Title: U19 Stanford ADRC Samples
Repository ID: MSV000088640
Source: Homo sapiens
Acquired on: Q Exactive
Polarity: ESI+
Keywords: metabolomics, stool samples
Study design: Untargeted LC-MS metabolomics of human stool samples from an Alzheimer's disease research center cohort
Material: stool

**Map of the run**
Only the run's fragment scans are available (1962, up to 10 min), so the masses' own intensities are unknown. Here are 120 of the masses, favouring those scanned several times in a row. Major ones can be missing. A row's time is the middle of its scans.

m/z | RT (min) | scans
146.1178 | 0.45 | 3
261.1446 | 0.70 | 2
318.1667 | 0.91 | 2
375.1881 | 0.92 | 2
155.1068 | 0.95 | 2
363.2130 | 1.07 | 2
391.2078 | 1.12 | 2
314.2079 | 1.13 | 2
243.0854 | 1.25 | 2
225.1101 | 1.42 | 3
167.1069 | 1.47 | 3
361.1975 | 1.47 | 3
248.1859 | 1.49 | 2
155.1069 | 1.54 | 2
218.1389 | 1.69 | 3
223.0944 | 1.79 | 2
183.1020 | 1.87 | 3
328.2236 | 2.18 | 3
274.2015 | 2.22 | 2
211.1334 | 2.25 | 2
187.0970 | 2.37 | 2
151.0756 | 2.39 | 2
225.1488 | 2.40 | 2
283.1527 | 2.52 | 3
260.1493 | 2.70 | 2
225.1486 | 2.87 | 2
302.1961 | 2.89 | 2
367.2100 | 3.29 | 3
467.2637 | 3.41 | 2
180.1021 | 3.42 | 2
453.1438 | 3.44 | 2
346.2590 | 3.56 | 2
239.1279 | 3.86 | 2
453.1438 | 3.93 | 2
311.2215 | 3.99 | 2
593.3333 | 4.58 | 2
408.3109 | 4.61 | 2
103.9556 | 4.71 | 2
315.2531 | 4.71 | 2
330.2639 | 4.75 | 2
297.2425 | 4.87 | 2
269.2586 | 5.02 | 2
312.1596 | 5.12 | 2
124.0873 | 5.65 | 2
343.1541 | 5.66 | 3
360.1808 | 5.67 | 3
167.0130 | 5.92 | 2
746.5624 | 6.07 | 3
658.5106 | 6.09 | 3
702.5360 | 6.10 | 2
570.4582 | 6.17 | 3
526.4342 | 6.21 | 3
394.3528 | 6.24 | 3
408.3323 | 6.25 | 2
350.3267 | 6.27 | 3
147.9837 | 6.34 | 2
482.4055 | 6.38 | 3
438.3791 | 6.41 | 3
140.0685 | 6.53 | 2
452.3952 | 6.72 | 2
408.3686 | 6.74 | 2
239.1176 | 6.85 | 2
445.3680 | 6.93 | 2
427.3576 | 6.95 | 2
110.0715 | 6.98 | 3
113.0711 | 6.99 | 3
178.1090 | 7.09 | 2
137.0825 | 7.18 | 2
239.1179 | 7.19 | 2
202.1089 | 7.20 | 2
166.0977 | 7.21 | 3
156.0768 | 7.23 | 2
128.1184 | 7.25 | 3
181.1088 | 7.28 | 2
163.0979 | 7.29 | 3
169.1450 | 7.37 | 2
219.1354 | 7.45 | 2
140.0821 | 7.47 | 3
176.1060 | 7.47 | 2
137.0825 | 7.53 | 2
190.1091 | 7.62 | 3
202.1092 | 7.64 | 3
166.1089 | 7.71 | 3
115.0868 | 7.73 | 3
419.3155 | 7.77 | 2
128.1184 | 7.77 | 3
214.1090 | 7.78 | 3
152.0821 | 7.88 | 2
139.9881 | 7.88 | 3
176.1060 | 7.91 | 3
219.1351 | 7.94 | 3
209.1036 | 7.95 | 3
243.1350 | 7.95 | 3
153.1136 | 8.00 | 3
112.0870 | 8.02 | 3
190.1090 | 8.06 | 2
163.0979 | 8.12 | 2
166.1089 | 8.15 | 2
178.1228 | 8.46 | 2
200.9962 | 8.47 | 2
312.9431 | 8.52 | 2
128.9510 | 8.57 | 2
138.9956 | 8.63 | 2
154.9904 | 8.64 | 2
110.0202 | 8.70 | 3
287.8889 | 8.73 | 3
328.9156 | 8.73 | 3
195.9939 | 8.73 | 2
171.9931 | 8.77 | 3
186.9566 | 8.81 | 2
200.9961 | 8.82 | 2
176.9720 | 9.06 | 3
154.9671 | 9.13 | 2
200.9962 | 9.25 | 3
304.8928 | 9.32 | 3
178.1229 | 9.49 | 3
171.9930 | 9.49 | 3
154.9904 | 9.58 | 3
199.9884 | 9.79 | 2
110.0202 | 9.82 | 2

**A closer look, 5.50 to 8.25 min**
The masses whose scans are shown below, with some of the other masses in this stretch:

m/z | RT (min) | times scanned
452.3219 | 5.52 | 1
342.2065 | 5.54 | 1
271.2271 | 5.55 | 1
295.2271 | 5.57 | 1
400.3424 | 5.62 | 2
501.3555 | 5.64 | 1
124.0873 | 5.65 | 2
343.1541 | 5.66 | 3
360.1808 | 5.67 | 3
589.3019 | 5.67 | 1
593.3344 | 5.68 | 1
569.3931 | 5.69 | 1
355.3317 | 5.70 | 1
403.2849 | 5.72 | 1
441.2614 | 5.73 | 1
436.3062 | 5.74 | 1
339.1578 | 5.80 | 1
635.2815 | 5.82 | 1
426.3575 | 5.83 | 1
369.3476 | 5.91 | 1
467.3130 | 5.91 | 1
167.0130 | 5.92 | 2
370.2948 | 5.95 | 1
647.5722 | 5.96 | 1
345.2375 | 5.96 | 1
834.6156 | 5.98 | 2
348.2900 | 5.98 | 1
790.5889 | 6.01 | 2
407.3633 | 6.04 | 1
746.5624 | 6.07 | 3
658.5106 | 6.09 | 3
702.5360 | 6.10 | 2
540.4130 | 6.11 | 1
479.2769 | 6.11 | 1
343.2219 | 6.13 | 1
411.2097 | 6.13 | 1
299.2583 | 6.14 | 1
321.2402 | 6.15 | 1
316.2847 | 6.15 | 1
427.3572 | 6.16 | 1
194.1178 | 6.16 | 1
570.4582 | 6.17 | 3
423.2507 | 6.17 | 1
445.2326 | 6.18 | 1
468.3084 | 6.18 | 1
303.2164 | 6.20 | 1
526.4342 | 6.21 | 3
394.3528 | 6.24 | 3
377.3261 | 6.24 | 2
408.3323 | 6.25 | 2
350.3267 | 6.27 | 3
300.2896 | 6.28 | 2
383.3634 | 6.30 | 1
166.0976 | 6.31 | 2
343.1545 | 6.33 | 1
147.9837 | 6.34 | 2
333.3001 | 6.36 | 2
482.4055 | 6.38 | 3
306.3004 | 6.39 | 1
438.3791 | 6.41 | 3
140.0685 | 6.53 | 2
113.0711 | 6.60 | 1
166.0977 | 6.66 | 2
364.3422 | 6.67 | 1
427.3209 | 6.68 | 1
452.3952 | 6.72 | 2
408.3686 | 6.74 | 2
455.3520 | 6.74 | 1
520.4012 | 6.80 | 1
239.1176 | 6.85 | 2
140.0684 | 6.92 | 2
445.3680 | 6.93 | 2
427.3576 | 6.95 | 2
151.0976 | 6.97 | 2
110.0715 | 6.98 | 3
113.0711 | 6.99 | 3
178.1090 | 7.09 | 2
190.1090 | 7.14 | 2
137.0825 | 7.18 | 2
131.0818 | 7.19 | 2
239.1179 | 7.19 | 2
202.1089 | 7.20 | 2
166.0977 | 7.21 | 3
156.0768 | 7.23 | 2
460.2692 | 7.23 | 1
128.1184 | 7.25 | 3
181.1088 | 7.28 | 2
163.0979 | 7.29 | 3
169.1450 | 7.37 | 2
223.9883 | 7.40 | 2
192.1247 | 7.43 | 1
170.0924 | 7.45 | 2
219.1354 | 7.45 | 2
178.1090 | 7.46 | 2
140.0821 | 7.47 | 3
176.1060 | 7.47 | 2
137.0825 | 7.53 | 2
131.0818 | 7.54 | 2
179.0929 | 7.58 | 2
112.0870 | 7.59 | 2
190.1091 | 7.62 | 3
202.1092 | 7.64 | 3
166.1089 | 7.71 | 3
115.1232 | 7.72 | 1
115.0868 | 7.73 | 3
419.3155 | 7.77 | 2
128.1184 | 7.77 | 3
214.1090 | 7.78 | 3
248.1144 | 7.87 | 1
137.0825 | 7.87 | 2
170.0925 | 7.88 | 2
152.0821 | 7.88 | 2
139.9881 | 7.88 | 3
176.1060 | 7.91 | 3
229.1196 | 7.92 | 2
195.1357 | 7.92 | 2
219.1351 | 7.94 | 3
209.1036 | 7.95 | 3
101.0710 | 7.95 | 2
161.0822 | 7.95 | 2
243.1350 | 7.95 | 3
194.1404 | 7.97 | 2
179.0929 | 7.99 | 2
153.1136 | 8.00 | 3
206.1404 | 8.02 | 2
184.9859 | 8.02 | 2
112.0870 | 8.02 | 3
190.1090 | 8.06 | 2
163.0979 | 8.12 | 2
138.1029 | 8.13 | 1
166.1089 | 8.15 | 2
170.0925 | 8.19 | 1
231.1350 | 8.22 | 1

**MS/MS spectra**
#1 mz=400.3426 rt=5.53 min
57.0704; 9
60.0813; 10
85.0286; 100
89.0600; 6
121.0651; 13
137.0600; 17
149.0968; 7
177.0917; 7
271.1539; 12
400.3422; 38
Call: Lipid: CAR 16:0 (C23H45NO4, [M+H]+). The spectrum gives chain length, not branching or attachment site.
Peak assignments: 57.0704 C4H9+ | 60.0813 C3H10N+ | 85.0286 C4H5O2+ | 121.0651 C8H9O+ | 137.0600 C8H9O2+ | 149.0968 C10H13O+ | 177.0917 C11H13O2+ | 400.3422 precursor

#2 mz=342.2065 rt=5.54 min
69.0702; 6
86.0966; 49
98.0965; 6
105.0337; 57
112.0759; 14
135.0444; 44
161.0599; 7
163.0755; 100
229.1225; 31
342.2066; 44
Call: Ion formula C21H28NO3+; adduct and structure open. Estimated probability 1.00.
Peak assignments: 69.0702 C5H9+ | 86.0966 C5H12N+ | 98.0965 C6H12N+ | 105.0337 C7H5O+ | 112.0759 C6H10NO+ | 135.0444 C8H7O2+ | 161.0599 C10H9O2+ | 163.0755 C10H11O2+ | 229.1225 C15H17O2+ | 342.2066 precursor

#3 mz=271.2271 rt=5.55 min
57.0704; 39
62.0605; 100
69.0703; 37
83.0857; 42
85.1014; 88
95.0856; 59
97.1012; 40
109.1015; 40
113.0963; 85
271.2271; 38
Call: C16H31O3+; most likely C16H30O3 as [M+H]+. No structure assigned. Estimated probability 0.94.
Peak assignments: 57.0704 C4H9+ | 69.0703 C5H9+ | 83.0857 C6H11+ | 85.1014 C6H13+ | 95.0856 C7H11+ | 97.1012 C7H13+ | 109.1015 C8H13+ | 113.0963 C7H13O+ | 271.2271 precursor

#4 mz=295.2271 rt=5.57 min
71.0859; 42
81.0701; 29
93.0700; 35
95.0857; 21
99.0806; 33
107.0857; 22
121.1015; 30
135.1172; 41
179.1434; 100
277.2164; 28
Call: C18H30O3, seen as [M+H]+: FA 18:3;O. Only the carbons, unsaturation and extra oxygens of the chain are known.
Peak assignments: 71.0859 C5H11+ | 81.0701 C6H9+ | 93.0700 C7H9+ | 95.0857 C7H11+ | 99.0806 C6H11O+ | 107.0857 C8H11+ | 121.1015 C9H13+ | 135.1172 C10H15+ | 179.1434 C12H19O+ | 277.2164 C18H29O2+

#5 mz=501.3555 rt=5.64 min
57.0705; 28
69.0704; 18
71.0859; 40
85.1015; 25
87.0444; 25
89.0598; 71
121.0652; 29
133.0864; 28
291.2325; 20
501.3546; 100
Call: C29H50NaO5+; most likely C29H50O5 as [M+Na]+. No structure assigned. This ion alone may not settle the call. Estimated probability 0.91.
Peak assignments: 57.0705 C4H9+ | 69.0704 C5H9+ | 71.0859 C5H11+ | 85.1015 C6H13+ | 87.0444 C4H7O2+ | 121.0652 C8H9O+ | 291.2325 C19H31O2+ | 501.3546 precursor

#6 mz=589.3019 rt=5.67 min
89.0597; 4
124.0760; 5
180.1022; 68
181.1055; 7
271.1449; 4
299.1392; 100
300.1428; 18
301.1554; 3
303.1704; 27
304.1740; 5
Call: Tentatively C=CC1=C(C)C(Cc2[nH]c(Cc3[nH]c(C=C4NC(=O)C(C)=C4CC)c(C)c3CCC(=O)O)c(CCC(=O)O)c2C)NC1=O or a related isomer (C33H40N4O6, [M+H]+). Estimated probability 0.51. Class: Tetrapyrroles and derivatives.
Peak assignments: 124.0760 C7H10NO+ | 180.1022 C10H14NO2+ | 299.1392 C17H19N2O3+ | 303.1704 C17H23N2O3+

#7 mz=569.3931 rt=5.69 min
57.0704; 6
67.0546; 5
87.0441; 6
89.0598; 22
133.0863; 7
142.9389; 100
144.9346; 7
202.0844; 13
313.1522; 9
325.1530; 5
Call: Small ions: 133.0863 C6H13O3+, 89.0598 C4H9O2+, 87.0441 C4H7O2+, 67.0546 C5H7+, 57.0704 C4H9+. Possible markers: 89.0598 (polyethylene glycol unit).

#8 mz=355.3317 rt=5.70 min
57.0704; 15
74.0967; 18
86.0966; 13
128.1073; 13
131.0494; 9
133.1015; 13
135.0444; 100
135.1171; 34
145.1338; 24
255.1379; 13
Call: C21H43N2O2+; most likely C21H42N2O2 as [M+H]+. No structure assigned. Estimated probability 0.84.
Candidates for C21H42N2O2 [M+H]+, with the chance of each: CCCCCCCCCCCCCC(=O)NCCCCCNC(C)=O (in silico) (15%) | none of these (85%)
Peak assignments: 57.0704 C4H9+ | 74.0967 C4H12N+ | 86.0966 C5H12N+ | 128.1073 C7H14NO+ | 133.1015 C10H13+ | 135.1171 C10H15+ | 145.1338 C7H17N2O+

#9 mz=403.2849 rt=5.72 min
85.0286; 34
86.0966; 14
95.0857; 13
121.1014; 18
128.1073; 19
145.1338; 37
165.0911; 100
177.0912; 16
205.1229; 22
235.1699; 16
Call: Small ions: 145.1338 C7H17N2O+, 128.1073 C7H14NO+, 121.1014 C9H13+, 95.0857 C7H11+, 86.0966 C5H12N+, 85.0286 C4H5O2+.

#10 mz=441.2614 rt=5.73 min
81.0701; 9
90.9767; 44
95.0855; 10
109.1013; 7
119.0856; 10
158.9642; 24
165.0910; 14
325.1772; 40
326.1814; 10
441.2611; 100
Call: Ion formula C25H38NaO5+; adduct and structure open. Estimated probability 0.92. Class: Lactones.
Peak assignments: 81.0701 C6H9+ | 95.0855 C7H11+ | 109.1013 C8H13+ | 119.0856 C9H11+ | 165.0910 C10H13O2+ | 325.1772 C19H26NaO3+ | 441.2611 precursor

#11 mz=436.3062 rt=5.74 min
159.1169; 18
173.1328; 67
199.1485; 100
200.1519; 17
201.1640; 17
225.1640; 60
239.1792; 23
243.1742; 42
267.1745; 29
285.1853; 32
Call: Level 3: C25H38O5 | [M+NH4]+ | Simvastatin or isomer | CCC(C)(C)C(=O)OC1CC(C)C=C2C=CC(C)C(CCC3CC(O)CC(=O)O3)C21.
Peak assignments: 159.1169 C12H15+ | 173.1328 C13H17+ | 199.1485 C15H19+ | 201.1640 C15H21+ | 225.1640 C17H21+ | 239.1792 C18H23+ | 243.1742 C17H23O+

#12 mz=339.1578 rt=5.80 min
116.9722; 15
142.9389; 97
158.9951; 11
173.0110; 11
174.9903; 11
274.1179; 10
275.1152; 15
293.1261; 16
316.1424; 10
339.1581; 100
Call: No confident match or formula.

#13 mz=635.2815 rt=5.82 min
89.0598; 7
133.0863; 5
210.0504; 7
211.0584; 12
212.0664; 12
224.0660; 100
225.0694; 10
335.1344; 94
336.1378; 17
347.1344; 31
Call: Small ions: 133.0863 C6H13O3+, 89.0598 C4H9O2+.

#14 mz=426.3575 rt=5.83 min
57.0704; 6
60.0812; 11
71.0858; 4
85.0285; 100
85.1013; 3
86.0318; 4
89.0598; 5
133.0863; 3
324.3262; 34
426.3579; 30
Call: Lipid: CAR 18:1 (C25H47NO4, [M+H]+).
Peak assignments: 57.0704 C4H9+ | 60.0812 C3H10N+ | 71.0858 C5H11+ | 85.0285 C4H5O2+ | 324.3262 C21H42NO+ | 426.3579 precursor

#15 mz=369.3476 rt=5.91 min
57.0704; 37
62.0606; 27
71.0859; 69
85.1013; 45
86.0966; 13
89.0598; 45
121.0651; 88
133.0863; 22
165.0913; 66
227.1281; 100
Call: C22H45N2O2+; most likely C22H44N2O2 as [M+H]+. No structure assigned. Estimated probability 0.88. Class: Carboximidic acids and derivatives. This scan alone may not settle the call.
Candidates for C22H44N2O2 [M+H]+, with the chance of each: CCCCCCCCCCCCCCC(=O)NCCCCCNC(C)=O (in silico) (11%) | none of these (89%)
Peak assignments: 57.0704 C4H9+ | 62.0606 C2H8NO+ | 71.0859 C5H11+ | 85.1013 C6H13+ | 86.0966 C5H12N+ | 121.0651 C8H9O+ | 165.0913 C10H13O2+

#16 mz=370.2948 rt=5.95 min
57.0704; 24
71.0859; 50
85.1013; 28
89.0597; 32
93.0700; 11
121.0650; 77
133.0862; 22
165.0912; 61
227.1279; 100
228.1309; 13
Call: Ion formula C21H40NO4+; adduct and structure open. Estimated probability 1.00.
Peak assignments: 57.0704 C4H9+ | 71.0859 C5H11+ | 85.1013 C6H13+ | 93.0700 C7H9+ | 121.0650 C8H9O+ | 165.0912 C10H13O2+ | 227.1279 C12H19O4+

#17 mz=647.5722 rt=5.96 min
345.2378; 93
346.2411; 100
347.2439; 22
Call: Tentative composition C40H75N2O4+.

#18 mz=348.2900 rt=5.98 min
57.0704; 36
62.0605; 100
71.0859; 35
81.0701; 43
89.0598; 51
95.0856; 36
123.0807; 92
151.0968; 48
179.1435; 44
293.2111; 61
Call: [M+H]+ of NAE 20:4, C22H37NO2 (rule-based lipid annotation).
Peak assignments: 57.0704 C4H9+ | 62.0605 C2H8NO+ | 71.0859 C5H11+ | 81.0701 C6H9+ | 95.0856 C7H11+ | 123.0807 C8H11O+ | 179.1435 C12H19O+

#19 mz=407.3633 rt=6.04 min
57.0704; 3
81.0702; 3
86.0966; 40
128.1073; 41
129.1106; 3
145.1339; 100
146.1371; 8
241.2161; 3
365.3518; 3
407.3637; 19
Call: C25H47N2O2+; most likely C25H46N2O2 as [M+H]+. No structure assigned. Estimated probability 0.95.
Peak assignments: 86.0966 C5H12N+ | 128.1073 C7H14NO+ | 145.1339 C7H17N2O+ | 407.3637 precursor

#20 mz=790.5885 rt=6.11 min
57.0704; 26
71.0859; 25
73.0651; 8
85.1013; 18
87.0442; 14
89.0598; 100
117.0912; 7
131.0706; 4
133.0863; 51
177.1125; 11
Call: C39H84NO14+; most likely C39H80O14 as [M+NH4]+. No structure assigned. Estimated probability 0.90.
Candidates for C39H80O14 [M+NH4]+, with the chance of each: CCCCCCCCCCCCCOCCOCCOCCOCCOCCOCCOCCOCCOCCOCCOCCOCCOCCO (26%) | CC(C)CCCCCCCCCCOCCOCCOCCOCCOCCOCCOCCOCCOCCOCCOCCOCCOCCO (5%) | none of these (69%)
Peak assignments: 57.0704 C4H9+ | 71.0859 C5H11+ | 73.0651 C4H9O+ | 85.1013 C6H13+ | 87.0442 C4H7O2+ | 89.0598 C4H9O2+ | 117.0912 C6H13O2+ | 133.0863 C6H13O3+ | 177.1125 C8H17O4+

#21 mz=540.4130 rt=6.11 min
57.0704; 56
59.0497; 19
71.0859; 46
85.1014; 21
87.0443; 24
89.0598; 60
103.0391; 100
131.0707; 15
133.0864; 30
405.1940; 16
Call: C27H58NO9+; most likely C27H54O9 as [M+NH4]+. No structure assigned. Estimated probability 0.77.
Candidates for C27H54O9 [M+NH4]+, with the chance of each: CCCCCCCCCCCCCOCCOCCOCCOCCOCCOCCOCC(=O)O (12%) | none of these (88%)
Peak assignments: 57.0704 C4H9+ | 59.0497 C3H7O+ | 71.0859 C5H11+ | 85.1014 C6H13+ | 87.0443 C4H7O2+ | 89.0598 C4H9O2+ | 103.0391 C4H7O3+ | 131.0707 C6H11O3+ | 133.0864 C6H13O3+

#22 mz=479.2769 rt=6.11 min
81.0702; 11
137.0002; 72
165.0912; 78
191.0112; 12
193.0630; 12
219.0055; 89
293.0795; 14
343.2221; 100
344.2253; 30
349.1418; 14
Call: Small ions: 81.0702 C6H9+.

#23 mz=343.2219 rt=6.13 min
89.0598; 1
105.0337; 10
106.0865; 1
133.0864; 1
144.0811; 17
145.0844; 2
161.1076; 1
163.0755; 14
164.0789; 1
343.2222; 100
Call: Small ions: 144.0811 C10H10N+, 106.0865 C4H12NO2+, 89.0598 C4H9O2+. Formula candidates: C17H31N2O5+, score 0.31.

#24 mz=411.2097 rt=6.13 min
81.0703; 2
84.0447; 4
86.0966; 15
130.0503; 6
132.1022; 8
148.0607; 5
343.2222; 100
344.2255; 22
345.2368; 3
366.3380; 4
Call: Small ions: 132.1022 C6H14NO2+, 130.0503 C5H8NO3+, 86.0966 C5H12N+.

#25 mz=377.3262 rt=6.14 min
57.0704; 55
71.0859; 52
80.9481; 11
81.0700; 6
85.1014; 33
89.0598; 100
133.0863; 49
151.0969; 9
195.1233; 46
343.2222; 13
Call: Tentatively 2-[2-[2-(2-tridecoxyethoxy)ethoxy]ethoxy]ethanol, CCCCCCCCCCCCCOCCOCCOCCOCCO or a related isomer (C21H44O5, [M+H]+). Estimated probability 0.56.
Peak assignments: 57.0704 C4H9+ | 71.0859 C5H11+ | 81.0700 C6H9+ | 85.1014 C6H13+ | 151.0969 C6H15O4+ | 195.1233 C8H19O5+

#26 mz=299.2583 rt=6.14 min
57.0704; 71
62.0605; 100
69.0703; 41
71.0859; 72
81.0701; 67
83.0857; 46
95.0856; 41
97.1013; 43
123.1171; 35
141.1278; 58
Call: Ion formula C18H35O3+; adduct and structure open. Estimated probability 1.00.
Candidates for C18H34O3 [M+H]+, with the chance of each: 10-Oxooctadecanoic acid, CCCCCCCCC(=O)CCCCCCCCC(=O)O (12%) | FA 18:1+1O, CCCCCCCCC1OC1CCCCCCCC(=O)O (7%) | none of these (81%)
Peak assignments: 57.0704 C4H9+ | 69.0703 C5H9+ | 71.0859 C5H11+ | 81.0701 C6H9+ | 83.0857 C6H11+ | 95.0856 C7H11+ | 97.1013 C7H13+ | 123.1171 C9H15+ | 141.1278 C9H17O+

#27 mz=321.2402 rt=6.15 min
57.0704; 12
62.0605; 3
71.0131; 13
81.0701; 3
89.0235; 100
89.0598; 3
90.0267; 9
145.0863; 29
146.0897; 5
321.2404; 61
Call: Tentative composition C18H34NaO3+. This scan alone may not settle the call. Estimated probability 0.77.
Peak assignments: 57.0704 C4H9+ | 71.0131 C3H3O2+ | 89.0235 C3H5O3+ | 145.0863 C7H13O3+ | 321.2404 precursor

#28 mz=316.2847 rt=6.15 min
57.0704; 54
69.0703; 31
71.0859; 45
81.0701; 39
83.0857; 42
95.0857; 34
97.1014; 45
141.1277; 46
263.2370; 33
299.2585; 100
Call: Ion formula C18H38NO3+; adduct and structure open. Estimated probability 1.00.
Peak assignments: 57.0704 C4H9+ | 69.0703 C5H9+ | 71.0859 C5H11+ | 81.0701 C6H9+ | 83.0857 C6H11+ | 95.0857 C7H11+ | 97.1014 C7H13+ | 141.1277 C9H17O+ | 263.2370 C18H31O+ | 299.2585 C18H35O3+

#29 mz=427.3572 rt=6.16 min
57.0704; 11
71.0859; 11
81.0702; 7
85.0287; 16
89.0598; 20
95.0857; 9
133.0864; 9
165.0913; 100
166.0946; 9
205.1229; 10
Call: C29H47O2+; most likely C29H46O2 as [M+H]+. No structure assigned. Estimated probability 0.73.
Peak assignments: 57.0704 C4H9+ | 71.0859 C5H11+ | 81.0702 C6H9+ | 85.0287 C4H5O2+ | 95.0857 C7H11+ | 165.0913 C10H13O2+ | 205.1229 C13H17O2+

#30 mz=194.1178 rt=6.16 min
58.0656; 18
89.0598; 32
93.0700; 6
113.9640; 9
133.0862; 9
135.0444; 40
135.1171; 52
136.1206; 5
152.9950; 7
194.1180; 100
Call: Tentative composition C11H16NO2+. Estimated probability 0.80.
Peak assignments: 58.0656 C3H8N+ | 93.0700 C7H9+ | 135.0444 C8H7O2+ | 135.1171 C10H15+ | 194.1180 precursor

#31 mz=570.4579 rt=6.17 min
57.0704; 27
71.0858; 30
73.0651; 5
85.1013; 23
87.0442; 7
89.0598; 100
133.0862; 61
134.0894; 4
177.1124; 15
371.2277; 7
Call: Tentatively CCCCCCCCCCCCCOCCOCCOCCOCCOCCOCCOCCOCCO or a related isomer (C29H60O9, [M+NH4]+). Estimated probability 0.52.
Candidates for C29H60O9 [M+NH4]+, with the chance of each: CCCCCCCCCCCCCOCCOCCOCCOCCOCCOCCOCCOCCO (41%) | CC(C)CCCCCCCCCCOCCOCCOCCOCCOCCOCCOCCOCCO (10%) | none of these (49%)
Peak assignments: 57.0704 C4H9+ | 71.0858 C5H11+ | 73.0651 C4H9O+ | 85.1013 C6H13+ | 87.0442 C4H7O2+ | 89.0598 C4H9O2+ | 133.0862 C6H13O3+ | 177.1124 C8H17O4+ | 371.2277 C16H35O9+

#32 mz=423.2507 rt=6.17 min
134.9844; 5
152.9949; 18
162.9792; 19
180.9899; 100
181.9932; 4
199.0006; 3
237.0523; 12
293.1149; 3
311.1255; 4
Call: Tentatively dibutyl 2-dibutoxyphosphorylbutanedioate, CCCCOC(=O)CC(C(=O)OCCCC)P(=O)(OCCCC)OCCCC (C20H39O7P, [M+H]+). Estimated probability 0.63.
Candidates for C20H39O7P [M+H]+, with the chance of each: dibutyl 2-dibutoxyphosphorylbutanedioate, CCCCOC(=O)CC(C(=O)OCCCC)P(=O)(OCCCC)OCCCC (63%) | none of these (37%)
Peak assignments: 134.9844 C3H4O4P+ | 152.9949 C3H6O5P+ | 162.9792 C4H4O5P+ | 180.9899 C4H6O6P+ | 237.0523 C8H14O6P+

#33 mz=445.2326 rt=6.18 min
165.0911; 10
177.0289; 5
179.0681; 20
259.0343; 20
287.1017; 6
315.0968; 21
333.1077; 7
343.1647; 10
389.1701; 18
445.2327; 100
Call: Comes out with scan 32, and together they fit one molecule, C20H39O7P, as [M+H]+ there and [M+Na]+ here. Tentatively dibutyl 2-dibutoxyphosphorylbutanedioate, CCCCOC(=O)CC(C(=O)OCCCC)P(=O)(OCCCC)OCCCC (C20H39O7P, [M+Na]+). Estimated probability 0.53. Class: Organic phosphonic acids and derivatives.
Candidates for C20H39O7P [M+Na]+, with the chance of each: dibutyl 2-dibutoxyphosphorylbutanedioate, CCCCOC(=O)CC(C(=O)OCCCC)P(=O)(OCCCC)OCCCC (53%) | CC(C)COC(=O)CC(C(=O)OCC(C)C)P(=O)(OCC(C)C)OCC(C)C (in silico) (6%) | none of these (41%)
Peak assignments: 165.0911 C10H13O2+ | 177.0289 C4H11NaO4P+ | 179.0681 C8H12NaO3+ | 259.0343 C8H13NaO6P+ | 287.1017 C11H21NaO5P+ | 315.0968 C12H21NaO6P+ | 333.1077 C12H23NaO7P+ | 343.1647 C15H29NaO5P+ | 389.1701 C16H31NaO7P+ | 445.2327 precursor

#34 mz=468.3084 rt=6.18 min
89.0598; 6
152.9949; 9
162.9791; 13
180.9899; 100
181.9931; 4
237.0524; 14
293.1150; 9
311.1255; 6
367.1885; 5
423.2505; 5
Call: C22H47NO7P+; most likely C22H43O7P as [M+NH4]+. No structure assigned. Estimated probability 0.74.
Peak assignments: 89.0598 C4H9O2+ | 152.9949 C3H6O5P+ | 162.9791 C4H4O5P+ | 180.9899 C4H6O6P+ | 237.0524 C8H14O6P+ | 311.1255 C12H24O7P+ | 367.1885 C16H32O7P+ | 423.2505 C20H40O7P+

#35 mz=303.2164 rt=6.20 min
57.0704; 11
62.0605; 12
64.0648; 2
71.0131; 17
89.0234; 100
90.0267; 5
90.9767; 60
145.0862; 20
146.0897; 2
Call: C16H31O5+; most likely C16H30O5 as [M+H]+. No structure assigned. Estimated probability 0.80.
Candidates for C16H30O5 [M+H]+, with the chance of each: CCCCCCCCOC(=O)C(O)CC(=O)OCCCC (in silico) (10%) | dihexyl 2-hydroxybutanedioate, CCCCCCOC(=O)CC(O)C(=O)OCCCCCC (4%) | none of these (86%)
Peak assignments: 57.0704 C4H9+ | 71.0131 C3H3O2+ | 89.0234 C3H5O3+ | 145.0862 C7H13O3+

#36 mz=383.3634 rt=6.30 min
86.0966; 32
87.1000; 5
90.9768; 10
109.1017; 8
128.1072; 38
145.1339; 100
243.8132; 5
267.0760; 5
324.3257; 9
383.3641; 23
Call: C23H47N2O2+; most likely C23H46N2O2 as [M+H]+. No structure assigned. Estimated probability 0.96.
Candidates for C23H46N2O2 [M+H]+, with the chance of each: CCCCCCCCCCCCCCCC(=O)NCCCCCNC(C)=O (in silico) (19%) | none of these (81%)
Peak assignments: 86.0966 C5H12N+ | 109.1017 C8H13+ | 128.1072 C7H14NO+ | 145.1339 C7H17N2O+ | 324.3257 C21H42NO+ | 383.3641 precursor

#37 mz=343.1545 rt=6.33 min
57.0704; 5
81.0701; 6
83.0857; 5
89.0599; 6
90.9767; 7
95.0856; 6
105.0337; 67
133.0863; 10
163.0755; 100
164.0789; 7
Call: Tentatively Di(propylene glycol) dibenzoate, CC(COCC(C)OC(=O)c1ccccc1)OC(=O)c1ccccc1 (C20H22O5, [M+H]+). Estimated probability 0.59.
Candidates for C20H22O5 [M+H]+, with the chance of each: Di(propylene glycol) dibenzoate, CC(COCC(C)OC(=O)c1ccccc1)OC(=O)c1ccccc1 (59%) | 2-(2-benzoyloxypropoxy)propyl benzoate, CC(COC(=O)c1ccccc1)OCC(C)OC(=O)c1ccccc1 (11%) | 3-(3-benzoyloxypropoxy)propyl benzoate, O=C(OCCCOCCCOC(=O)c1ccccc1)c1ccccc1 (10%) | 2-(1-benzoyloxypropan-2-yloxy)propyl benzoate, CC(COC(=O)c1ccccc1)OC(C)COC(=O)c1ccccc1 (9%) | none of these (11%)
Peak assignments: 57.0704 C4H9+ | 81.0701 C6H9+ | 83.0857 C6H11+ | 95.0856 C7H11+ | 105.0337 C7H5O+ | 163.0755 C10H11O2+

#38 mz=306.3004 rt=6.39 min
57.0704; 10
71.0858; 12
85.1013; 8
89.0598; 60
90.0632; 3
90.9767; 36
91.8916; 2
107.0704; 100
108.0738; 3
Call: Tentatively 2-(2-tridecoxyethoxy)ethanol, CCCCCCCCCCCCCOCCOCCO or a related isomer (C17H36O3, [M+NH4]+). Estimated probability 0.65.
Peak assignments: 57.0704 C4H9+ | 71.0858 C5H11+ | 85.1013 C6H13+ | 107.0704 C4H11O3+

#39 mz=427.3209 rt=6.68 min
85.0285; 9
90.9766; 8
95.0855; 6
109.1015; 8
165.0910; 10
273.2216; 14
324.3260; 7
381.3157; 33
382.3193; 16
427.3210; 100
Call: Ion formula C28H43O3+; adduct and structure open. Estimated probability 0.92.
Candidates for C28H42O3 [M+H]+, with the chance of each: CC(C)CCCC(C)C1CCC2C3CC(=O)C4=CC(=O)C(=CO)CC4(C)C3CCC12C (10%) | CC(C)=CCCC(C)=CCCC(C)=CCCC(C)(O)CCC1=C(C)C(=O)C=C(C)C1=O (5%) | none of these (85%)
Peak assignments: 85.0285 C4H5O2+ | 95.0855 C7H11+ | 109.1015 C8H13+ | 165.0910 C10H13O2+ | 273.2216 C19H29O+ | 381.3157 C27H41O+ | 427.3210 precursor

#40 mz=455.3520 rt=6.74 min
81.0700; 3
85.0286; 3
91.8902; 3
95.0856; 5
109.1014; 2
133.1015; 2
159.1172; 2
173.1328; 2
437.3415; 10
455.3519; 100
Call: Ion formula C30H47O3+; adduct and structure open. Estimated probability 0.99.
Peak assignments: 81.0700 C6H9+ | 85.0286 C4H5O2+ | 95.0856 C7H11+ | 109.1014 C8H13+ | 133.1015 C10H13+ | 159.1172 C12H15+ | 173.1328 C13H17+ | 437.3415 C30H45O2+ | 455.3519 precursor

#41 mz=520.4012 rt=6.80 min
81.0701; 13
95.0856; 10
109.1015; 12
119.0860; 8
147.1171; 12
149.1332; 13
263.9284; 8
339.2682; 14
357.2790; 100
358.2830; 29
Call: Tentative composition C31H54NO5+. Estimated probability 0.71.
Candidates for C31H50O5 [M+NH4]+, with the chance of each: CC(CCC(=O)O)C1CCC2C3CCC4CC(OC(=O)C5CCCCC5)CCC4(C)C3CC(O)C12C (in silico) (7%) | CC(CCC(=O)O)C1CCC2C3C(O)CC4CC(OC(=O)C5CCCCC5)CCC4(C)C3CCC12C (in silico) (5%) | none of these (88%)
Peak assignments: 81.0701 C6H9+ | 95.0856 C7H11+ | 109.1015 C8H13+ | 119.0860 C9H11+ | 147.1171 C11H15+ | 149.1332 C11H17+ | 357.2790 C24H37O2+

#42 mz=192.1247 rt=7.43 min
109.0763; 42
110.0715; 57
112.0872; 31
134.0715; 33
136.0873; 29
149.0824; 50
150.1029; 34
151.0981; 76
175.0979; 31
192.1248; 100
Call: Ion formula C9H14N5+; adduct and structure open. Estimated probability 1.00.
Peak assignments: 109.0763 C6H9N2+ | 110.0715 C5H8N3+ | 112.0872 C5H10N3+ | 134.0715 C7H8N3+ | 136.0873 C7H10N3+ | 149.0824 C7H9N4+ | 150.1029 C8H12N3+ | 151.0981 C7H11N4+ | 175.0979 C9H11N4+ | 192.1248 precursor

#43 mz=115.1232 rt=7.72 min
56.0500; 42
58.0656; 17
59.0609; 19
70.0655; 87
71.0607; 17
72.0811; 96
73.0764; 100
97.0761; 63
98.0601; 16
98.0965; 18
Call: C6H15N2+; most likely C6H14N2 as [M+H]+. No structure assigned. Estimated probability 0.95.
Peak assignments: 56.0500 C3H6N+ | 58.0656 C3H8N+ | 59.0609 C2H7N2+ | 70.0655 C4H8N+ | 71.0607 C3H7N2+ | 72.0811 C4H10N+ | 73.0764 C3H9N2+ | 98.0965 C6H12N+

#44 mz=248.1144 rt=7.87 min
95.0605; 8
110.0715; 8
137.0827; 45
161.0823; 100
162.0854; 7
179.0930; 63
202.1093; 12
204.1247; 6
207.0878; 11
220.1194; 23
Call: Tentative composition C11H14N5O2+. Estimated probability 0.61.
Peak assignments: 95.0605 C5H7N2+ | 110.0715 C5H8N3+ | 137.0827 C6H9N4+ | 161.0823 C8H9N4+ | 179.0930 C8H11N4O+ | 202.1093 C10H12N5+ | 204.1247 C10H14N5+ | 207.0878 C9H11N4O2+ | 220.1194 C10H14N5O+

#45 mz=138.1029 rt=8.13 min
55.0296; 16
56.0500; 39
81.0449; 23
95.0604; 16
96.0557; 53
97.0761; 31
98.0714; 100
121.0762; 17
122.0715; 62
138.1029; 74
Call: Ion formula C7H12N3+; adduct and structure open. Estimated probability 0.96.
Peak assignments: 55.0296 C2H3N2+ | 56.0500 C3H6N+ | 81.0449 C4H5N2+ | 95.0604 C5H7N2+ | 96.0557 C4H6N3+ | 97.0761 C5H9N2+ | 98.0714 C4H8N3+ | 121.0762 C7H9N2+ | 122.0715 C6H8N3+ | 138.1029 precursor

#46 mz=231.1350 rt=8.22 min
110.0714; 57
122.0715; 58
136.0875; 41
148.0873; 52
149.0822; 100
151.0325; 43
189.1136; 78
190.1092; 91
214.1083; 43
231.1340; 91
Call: Tentative composition C11H15N6+. This ion alone may not settle the call. Estimated probability 0.82.
Peak assignments: 110.0714 C5H8N3+ | 122.0715 C6H8N3+ | 136.0875 C7H10N3+ | 148.0873 C8H10N3+ | 149.0822 C7H9N4+ | 189.1136 C10H13N4+ | 190.1092 C9H12N5+ | 214.1083 C11H12N5+ | 231.1340 precursor

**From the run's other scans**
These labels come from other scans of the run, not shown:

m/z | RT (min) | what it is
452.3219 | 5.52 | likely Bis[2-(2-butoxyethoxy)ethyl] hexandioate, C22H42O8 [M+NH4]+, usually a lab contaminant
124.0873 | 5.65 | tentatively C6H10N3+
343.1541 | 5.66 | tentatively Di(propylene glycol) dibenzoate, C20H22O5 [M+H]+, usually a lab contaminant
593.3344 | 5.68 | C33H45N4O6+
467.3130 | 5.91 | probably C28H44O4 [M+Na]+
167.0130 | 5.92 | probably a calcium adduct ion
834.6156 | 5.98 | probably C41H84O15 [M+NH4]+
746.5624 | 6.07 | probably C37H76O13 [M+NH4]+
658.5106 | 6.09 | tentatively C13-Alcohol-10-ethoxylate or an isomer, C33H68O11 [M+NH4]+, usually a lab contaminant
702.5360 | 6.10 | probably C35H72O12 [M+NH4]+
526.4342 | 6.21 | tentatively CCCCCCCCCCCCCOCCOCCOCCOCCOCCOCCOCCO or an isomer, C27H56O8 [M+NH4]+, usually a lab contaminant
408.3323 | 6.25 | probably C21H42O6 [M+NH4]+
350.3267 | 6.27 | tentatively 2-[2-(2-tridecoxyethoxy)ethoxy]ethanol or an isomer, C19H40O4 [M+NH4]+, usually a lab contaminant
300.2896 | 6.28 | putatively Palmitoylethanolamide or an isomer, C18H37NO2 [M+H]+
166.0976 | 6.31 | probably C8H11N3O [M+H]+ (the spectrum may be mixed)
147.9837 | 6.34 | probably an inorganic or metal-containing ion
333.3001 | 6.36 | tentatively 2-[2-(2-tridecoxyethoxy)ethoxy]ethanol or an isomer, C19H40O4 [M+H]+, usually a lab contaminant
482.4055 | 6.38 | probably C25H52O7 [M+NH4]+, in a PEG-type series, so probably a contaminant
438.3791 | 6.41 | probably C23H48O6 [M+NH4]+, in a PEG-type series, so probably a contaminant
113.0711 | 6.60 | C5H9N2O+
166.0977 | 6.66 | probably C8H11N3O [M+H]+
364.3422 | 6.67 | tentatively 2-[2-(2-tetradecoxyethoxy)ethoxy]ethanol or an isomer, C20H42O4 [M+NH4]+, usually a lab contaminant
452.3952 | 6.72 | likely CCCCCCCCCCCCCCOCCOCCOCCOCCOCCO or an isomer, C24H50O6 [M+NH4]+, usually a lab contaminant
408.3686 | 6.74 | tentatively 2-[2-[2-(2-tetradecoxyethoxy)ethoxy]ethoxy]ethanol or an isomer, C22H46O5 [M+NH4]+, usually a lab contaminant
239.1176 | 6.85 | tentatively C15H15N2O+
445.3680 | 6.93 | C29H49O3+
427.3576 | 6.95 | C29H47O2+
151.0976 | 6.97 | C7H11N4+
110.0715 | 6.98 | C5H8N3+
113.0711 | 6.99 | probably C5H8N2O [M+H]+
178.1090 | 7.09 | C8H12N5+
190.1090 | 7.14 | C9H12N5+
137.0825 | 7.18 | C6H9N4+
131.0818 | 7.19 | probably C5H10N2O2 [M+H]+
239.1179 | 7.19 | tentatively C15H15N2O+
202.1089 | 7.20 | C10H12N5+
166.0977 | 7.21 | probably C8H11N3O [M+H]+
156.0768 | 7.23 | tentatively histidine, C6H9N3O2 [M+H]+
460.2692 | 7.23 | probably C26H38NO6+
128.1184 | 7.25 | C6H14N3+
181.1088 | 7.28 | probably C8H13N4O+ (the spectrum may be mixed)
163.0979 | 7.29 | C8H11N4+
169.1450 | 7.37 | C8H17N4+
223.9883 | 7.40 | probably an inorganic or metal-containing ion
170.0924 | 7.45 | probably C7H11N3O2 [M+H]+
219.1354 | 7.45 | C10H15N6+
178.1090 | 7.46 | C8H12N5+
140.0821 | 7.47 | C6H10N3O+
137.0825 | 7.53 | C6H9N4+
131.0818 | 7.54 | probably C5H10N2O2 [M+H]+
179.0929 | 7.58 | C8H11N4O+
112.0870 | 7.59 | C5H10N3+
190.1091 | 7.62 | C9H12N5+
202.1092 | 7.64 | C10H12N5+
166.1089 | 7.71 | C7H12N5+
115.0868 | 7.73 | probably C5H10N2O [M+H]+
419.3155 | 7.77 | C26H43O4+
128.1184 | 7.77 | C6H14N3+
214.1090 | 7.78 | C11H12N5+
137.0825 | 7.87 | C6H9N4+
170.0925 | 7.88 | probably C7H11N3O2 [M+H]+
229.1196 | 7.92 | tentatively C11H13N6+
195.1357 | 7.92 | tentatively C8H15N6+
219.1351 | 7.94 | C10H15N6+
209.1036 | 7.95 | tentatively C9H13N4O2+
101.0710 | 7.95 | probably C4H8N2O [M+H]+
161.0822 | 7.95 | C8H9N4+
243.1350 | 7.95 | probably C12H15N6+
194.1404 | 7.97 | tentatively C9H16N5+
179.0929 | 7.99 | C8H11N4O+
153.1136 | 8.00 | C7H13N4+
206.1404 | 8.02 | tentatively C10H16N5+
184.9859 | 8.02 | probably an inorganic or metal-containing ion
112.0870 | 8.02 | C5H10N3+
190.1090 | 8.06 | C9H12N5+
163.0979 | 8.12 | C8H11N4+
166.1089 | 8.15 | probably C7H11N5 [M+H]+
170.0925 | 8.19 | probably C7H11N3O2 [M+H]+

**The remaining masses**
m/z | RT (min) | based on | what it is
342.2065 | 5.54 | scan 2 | C21H28NO3+
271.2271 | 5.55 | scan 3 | probably C16H30O3 [M+H]+
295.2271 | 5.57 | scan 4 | putatively FA 18:3;O, C18H30O3 [M+H]+
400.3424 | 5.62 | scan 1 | CAR 16:0, C23H45NO4 [M+H]+
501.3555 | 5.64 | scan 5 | probably C29H50O5 [M+Na]+
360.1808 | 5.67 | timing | probably [M+NH4]+ of the molecule that gives 343.1541 (tentatively Di(propylene glycol) dibenzoate), usually a lab contaminant
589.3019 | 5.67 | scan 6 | tentatively C=CC1=C(C)C(Cc2[nH]c(Cc3[nH]c(C=C4NC(=O)C(C)=C4CC)c(C)c3CCC(=O)O)c(CCC(=O)O)c2C)NC1=O or an isomer, C33H40N4O6 [M+H]+
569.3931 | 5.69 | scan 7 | unassigned
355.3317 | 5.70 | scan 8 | probably C21H42N2O2 [M+H]+
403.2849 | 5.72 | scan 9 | unassigned
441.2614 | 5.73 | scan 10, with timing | probably [M+Na]+ of the molecule that gives 436.3062 (tentatively Simvastatin or an isomer)
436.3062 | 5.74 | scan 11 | tentatively Simvastatin or an isomer, C25H38O5 [M+NH4]+
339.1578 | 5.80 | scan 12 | unassigned
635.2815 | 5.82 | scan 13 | unassigned
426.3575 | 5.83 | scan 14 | CAR 18:1, C25H47NO4 [M+H]+
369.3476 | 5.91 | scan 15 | probably C22H44N2O2 [M+H]+
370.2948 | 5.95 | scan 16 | C21H40NO4+
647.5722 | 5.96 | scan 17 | tentatively C40H75N2O4+
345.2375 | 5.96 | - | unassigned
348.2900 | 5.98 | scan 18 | NAE 20:4, C22H37NO2 [M+H]+
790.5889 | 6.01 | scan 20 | probably C39H80O14 [M+NH4]+
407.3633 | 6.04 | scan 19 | probably C25H46N2O2 [M+H]+
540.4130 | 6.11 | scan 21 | probably C27H54O9 [M+NH4]+
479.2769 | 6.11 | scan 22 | unassigned
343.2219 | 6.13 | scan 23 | unassigned
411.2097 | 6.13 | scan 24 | unassigned
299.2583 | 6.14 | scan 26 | C18H35O3+
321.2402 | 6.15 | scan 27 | tentatively C18H34NaO3+
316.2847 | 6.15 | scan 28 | C18H38NO3+
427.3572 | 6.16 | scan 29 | probably C29H46O2 [M+H]+
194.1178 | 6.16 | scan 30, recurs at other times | tentatively C11H16NO2+ (perhaps background, or a peak's tail)
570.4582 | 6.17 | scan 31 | tentatively CCCCCCCCCCCCCOCCOCCOCCOCCOCCOCCOCCOCCO or an isomer, C29H60O9 [M+NH4]+, usually a lab contaminant
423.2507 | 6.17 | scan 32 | tentatively dibutyl 2-dibutoxyphosphorylbutanedioate, C20H39O7P [M+H]+, usually a lab contaminant
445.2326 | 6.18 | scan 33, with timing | probably [M+Na]+ of the molecule that gives 423.2507 (tentatively dibutyl 2-dibutoxyphosphorylbutanedioate), usually a lab contaminant
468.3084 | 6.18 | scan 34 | probably C22H43O7P [M+NH4]+
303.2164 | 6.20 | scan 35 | probably C16H30O5 [M+H]+
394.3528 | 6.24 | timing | probably [M+NH4]+ of the molecule that gives 377.3261 (C21H44O5), usually a lab contaminant
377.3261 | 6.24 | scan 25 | tentatively 2-[2-[2-(2-tridecoxyethoxy)ethoxy]ethoxy]ethanol or an isomer, C21H44O5 [M+H]+, usually a lab contaminant
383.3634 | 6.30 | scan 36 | probably C23H46N2O2 [M+H]+
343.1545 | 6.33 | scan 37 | tentatively Di(propylene glycol) dibenzoate, C20H22O5 [M+H]+, usually a lab contaminant
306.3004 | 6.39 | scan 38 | tentatively 2-(2-tridecoxyethoxy)ethanol or an isomer, C17H36O3 [M+NH4]+, usually a lab contaminant
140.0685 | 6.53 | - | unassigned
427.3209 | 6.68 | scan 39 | C28H43O3+
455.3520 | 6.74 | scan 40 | C30H47O3+
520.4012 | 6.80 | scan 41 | tentatively C31H54NO5+
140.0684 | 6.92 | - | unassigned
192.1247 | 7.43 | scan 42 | C9H14N5+
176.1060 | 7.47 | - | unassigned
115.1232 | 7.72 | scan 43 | probably C6H14N2 [M+H]+
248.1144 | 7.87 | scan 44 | tentatively C11H14N5O2+
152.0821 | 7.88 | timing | probably [M+H-H2O]+ of the molecule that gives 170.0925 (C7H11N3O2)
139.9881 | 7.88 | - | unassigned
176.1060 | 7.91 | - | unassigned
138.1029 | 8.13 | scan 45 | C7H12N3+
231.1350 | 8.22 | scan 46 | tentatively C11H15N6+

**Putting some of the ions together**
- At 5.66 min, 2 masses probably come from one molecule, tentatively Di(propylene glycol) dibenzoate (C20H22O5), usually a lab contaminant: 343.1541 [M+H]+ and 360.1808 [M+NH4]+.
- At 5.74 min, 2 masses probably come from one molecule, tentatively Simvastatin or an isomer (C25H38O5): 436.3062 [M+NH4]+ and 441.2614 [M+Na]+.
- At 6.17 min, 2 masses probably come from one molecule, tentatively dibutyl 2-dibutoxyphosphorylbutanedioate (C20H39O7P), usually a lab contaminant: 423.2507 [M+H]+ and 445.2326 [M+Na]+.
- At 6.24 min, 2 masses probably come from one molecule, tentatively 2-[2-[2-(2-tridecoxyethoxy)ethoxy]ethoxy]ethanol or an isomer (C21H44O5), usually a lab contaminant: 377.3261 [M+H]+ and 394.3528 [M+NH4]+.
- At 7.88 min, 2 masses probably come from one molecule, C7H11N3O2: 170.0925 [M+H]+ and 152.0821 [M+H-H2O]+.